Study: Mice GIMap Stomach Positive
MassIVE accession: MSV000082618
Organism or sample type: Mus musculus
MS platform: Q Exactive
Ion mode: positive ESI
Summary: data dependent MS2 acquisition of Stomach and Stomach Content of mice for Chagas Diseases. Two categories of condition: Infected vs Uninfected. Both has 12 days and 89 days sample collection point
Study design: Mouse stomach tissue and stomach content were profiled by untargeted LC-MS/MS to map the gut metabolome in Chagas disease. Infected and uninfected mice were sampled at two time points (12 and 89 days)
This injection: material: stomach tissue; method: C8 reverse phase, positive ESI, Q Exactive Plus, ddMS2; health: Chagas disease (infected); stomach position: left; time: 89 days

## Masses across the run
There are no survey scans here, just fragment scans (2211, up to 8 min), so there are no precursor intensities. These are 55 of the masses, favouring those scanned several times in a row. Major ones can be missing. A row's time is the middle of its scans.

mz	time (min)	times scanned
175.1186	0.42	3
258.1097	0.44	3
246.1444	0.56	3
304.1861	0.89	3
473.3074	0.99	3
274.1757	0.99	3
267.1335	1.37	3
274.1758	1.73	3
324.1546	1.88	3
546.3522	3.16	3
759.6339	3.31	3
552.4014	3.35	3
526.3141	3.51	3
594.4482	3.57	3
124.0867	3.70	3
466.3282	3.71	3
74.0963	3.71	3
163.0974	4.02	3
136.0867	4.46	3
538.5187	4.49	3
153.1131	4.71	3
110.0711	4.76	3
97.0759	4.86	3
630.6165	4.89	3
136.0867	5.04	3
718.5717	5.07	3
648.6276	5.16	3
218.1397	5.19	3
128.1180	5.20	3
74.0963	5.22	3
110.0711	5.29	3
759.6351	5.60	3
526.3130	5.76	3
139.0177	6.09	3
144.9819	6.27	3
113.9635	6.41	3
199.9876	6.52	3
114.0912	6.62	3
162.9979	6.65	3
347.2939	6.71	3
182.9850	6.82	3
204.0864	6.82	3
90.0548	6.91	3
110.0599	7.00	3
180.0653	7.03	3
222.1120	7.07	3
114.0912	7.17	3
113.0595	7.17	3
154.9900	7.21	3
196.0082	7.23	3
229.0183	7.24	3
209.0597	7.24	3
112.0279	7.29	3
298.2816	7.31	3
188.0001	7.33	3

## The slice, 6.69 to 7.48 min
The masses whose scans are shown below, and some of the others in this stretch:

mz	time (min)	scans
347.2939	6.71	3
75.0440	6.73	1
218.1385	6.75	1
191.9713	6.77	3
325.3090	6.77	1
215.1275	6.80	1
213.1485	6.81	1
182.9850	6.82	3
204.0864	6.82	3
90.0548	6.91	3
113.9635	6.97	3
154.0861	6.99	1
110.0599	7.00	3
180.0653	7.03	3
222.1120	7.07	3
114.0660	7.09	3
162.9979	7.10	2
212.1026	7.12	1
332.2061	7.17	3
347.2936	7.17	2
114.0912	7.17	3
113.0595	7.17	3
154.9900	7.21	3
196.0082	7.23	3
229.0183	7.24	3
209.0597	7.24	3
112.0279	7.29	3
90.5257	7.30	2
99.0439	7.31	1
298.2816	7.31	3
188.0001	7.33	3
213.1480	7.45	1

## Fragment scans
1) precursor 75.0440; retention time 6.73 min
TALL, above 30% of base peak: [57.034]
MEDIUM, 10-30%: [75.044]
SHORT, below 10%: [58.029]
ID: Likely formula C3H6O2 ([M+H]+, ion C3H7O2+). (p = 0.98).
Ranked candidates: propionate, CCC(=O)O as [M+H]+ (16%); Reuterin, O=CCCO as [M+H]+ (13%); Hydroxyacetone, CC(=O)CO as [M+H]+ (11%); Glycerol, OCC(O)CO as [M+H-H2O]+ (5%); none of these (55%)
Peaks: 57.034 C3H5O+ loss of H2O; 75.044 precursor

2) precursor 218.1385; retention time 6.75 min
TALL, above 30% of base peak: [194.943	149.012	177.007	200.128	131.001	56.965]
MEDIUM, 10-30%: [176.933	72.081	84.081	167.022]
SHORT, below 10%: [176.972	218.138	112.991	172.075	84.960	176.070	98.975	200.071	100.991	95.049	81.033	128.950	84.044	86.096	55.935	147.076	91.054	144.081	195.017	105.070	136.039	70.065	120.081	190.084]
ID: Best ion formula, uncertain: C10H20NO4+. The call may need more than this one scan. Much of the strong signal is not assigned to this ion.

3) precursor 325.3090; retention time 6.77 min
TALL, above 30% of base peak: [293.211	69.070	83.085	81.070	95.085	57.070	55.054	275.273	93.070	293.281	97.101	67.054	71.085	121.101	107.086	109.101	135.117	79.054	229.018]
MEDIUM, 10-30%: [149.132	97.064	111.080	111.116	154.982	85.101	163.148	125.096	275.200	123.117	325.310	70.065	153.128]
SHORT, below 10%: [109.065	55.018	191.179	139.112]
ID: Low-mass fragments fit 153.128 C10H17O+, 139.112 C9H15O+, 125.096 C8H13O+, 123.117 C9H15+, 121.101 C9H13+, 111.116 C8H15+, 111.080 C7H11O+, 109.101 C8H13+, 109.065 C7H9O+, 107.086 C8H11+, 97.101 C7H13+, 97.064 C6H9O+, 95.085 C7H11+, 93.070 C7H9+, 85.101 C6H13+, 83.085 C6H11+, 81.070 C6H9+, 79.054 C6H7+, 71.085 C5H11+, 70.065 C4H8N+, 69.070 C5H9+, 67.054 C5H7+, 57.070 C4H9+, 55.054 C4H7+, 55.018 C3H3O+. No confident formula. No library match.

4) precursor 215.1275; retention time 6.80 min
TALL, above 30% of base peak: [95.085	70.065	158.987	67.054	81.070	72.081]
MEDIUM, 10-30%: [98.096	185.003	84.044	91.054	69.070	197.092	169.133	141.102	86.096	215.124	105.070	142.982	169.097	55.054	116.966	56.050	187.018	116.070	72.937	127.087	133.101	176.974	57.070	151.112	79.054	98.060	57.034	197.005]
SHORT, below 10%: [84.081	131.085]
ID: Mass differences fit CH2O2 + H2O to 151.112, C6H10O4 to 69.070. Low-mass fragments fit 169.133 C9H17N2O+, 169.097 C8H13N2O2+, 151.112 C10H15O+, 141.102 C7H13N2O+, 98.096 C6H12N+, 95.085 C7H11+, 86.096 C5H12N+, 84.081 C5H10N+, 81.070 C6H9+, 79.054 C6H7+, 72.081 C4H10N+, 70.065 C4H8N+, 69.070 C5H9+, 67.054 C5H7+, 57.070 C4H9+, 56.050 C3H6N+, 55.054 C4H7+. Commonly read as 86.096 (leucine or isoleucine immonium), 70.065 (proline immonium), though other structures fit. No confident formula. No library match.

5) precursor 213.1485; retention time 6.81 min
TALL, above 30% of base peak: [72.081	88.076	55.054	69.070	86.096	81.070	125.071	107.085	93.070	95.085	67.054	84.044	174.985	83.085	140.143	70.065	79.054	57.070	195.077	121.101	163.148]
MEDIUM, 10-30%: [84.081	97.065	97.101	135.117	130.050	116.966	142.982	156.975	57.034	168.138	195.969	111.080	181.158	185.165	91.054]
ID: Low-mass fragments fit 168.138 C10H18NO+, 163.148 C12H19+, 140.143 C9H18N+, 135.117 C10H15+, 121.101 C9H13+, 111.080 C7H11O+, 107.085 C8H11+, 97.101 C7H13+, 97.065 C6H9O+, 95.085 C7H11+, 93.070 C7H9+, 83.085 C6H11+, 81.070 C6H9+, 79.054 C6H7+, 69.070 C5H9+, 67.054 C5H7+, 57.070 C4H9+, 57.034 C3H5O+, 55.054 C4H7+. No confident formula. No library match.

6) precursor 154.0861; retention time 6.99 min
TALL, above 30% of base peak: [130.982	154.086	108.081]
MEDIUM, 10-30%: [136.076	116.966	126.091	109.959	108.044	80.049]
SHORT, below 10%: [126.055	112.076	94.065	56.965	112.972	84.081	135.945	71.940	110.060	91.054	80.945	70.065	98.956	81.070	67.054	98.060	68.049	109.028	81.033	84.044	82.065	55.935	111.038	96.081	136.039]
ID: Ion formula C8H12NO2+; adduct and structure open.

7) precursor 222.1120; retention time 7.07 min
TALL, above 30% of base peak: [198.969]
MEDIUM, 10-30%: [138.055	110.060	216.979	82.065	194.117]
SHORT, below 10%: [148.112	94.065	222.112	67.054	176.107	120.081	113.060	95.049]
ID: Best ion formula, uncertain: C12H16NO3+. Much of the strong signal is not assigned to this ion.

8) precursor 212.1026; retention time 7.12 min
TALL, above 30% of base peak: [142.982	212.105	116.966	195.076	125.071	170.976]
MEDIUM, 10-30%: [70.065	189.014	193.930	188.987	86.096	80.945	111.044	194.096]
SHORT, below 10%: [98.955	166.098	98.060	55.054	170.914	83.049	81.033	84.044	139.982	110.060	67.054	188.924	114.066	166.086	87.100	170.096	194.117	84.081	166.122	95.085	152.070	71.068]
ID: Mass differences fit NH3 to 195.076. Low-mass fragments fit 152.070 C8H10NO2+, 125.071 C6H9N2O+, 114.066 C4H8N3O+, 111.044 C6H7O2+, 110.060 C6H8NO+, 98.060 C5H8NO+, 95.085 C7H11+, 86.096 C5H12N+, 84.081 C5H10N+, 84.044 C4H6NO+, 83.049 C5H7O+, 81.033 C5H5O+, 70.065 C4H8N+, 67.054 C5H7+, 55.054 C4H7+. Commonly read as 70.065 (proline immonium), though other structures fit. No confident formula. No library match.

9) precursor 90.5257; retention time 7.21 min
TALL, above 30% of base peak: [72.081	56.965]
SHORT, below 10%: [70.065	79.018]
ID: No confident formula. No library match.

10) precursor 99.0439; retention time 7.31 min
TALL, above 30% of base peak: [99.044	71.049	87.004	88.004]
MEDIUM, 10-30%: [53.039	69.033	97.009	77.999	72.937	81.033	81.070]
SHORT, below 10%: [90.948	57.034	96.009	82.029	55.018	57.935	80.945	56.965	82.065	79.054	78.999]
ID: Best ion formula, uncertain: C5H7O2+.

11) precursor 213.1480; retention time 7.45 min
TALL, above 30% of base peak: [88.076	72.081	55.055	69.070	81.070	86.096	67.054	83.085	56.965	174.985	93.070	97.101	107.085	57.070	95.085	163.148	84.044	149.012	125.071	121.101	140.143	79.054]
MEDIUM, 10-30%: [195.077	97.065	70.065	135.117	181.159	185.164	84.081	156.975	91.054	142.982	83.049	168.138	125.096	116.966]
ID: Low-mass fragments fit 168.138 C10H18NO+, 163.148 C12H19+, 140.143 C9H18N+, 135.117 C10H15+, 125.096 C8H13O+, 121.101 C9H13+, 107.085 C8H11+, 97.101 C7H13+, 97.065 C6H9O+, 95.085 C7H11+, 93.070 C7H9+, 83.085 C6H11+, 83.049 C5H7O+, 81.070 C6H9+, 79.054 C6H7+, 69.070 C5H9+, 67.054 C5H7+, 57.070 C4H9+, 55.055 C4H7+. No confident formula. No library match.

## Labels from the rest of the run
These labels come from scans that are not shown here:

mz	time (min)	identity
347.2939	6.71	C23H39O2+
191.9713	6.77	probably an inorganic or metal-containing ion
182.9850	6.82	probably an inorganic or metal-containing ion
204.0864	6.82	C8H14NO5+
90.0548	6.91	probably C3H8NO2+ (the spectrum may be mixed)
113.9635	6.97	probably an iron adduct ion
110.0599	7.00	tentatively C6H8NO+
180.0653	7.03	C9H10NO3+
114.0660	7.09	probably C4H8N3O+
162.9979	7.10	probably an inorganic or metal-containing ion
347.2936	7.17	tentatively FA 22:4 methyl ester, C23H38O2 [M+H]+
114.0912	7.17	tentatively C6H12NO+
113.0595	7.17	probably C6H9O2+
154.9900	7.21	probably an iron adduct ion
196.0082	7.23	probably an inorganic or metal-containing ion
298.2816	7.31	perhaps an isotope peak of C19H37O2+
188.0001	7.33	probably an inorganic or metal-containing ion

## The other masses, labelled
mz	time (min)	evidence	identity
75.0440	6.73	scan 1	probably C3H6O2 [M+H]+
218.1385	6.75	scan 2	tentatively C10H20NO4+ (the spectrum may be mixed)
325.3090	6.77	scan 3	unknown
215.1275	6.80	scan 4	unknown
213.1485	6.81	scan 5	unknown
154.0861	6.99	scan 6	probably C8H12NO2+
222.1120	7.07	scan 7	tentatively C12H16NO3+ (the spectrum may be mixed)
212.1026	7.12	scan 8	unknown
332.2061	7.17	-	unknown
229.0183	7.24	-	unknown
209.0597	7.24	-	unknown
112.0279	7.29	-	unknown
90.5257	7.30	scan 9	unknown
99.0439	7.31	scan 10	tentatively C5H7O2+
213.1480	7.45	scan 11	unknown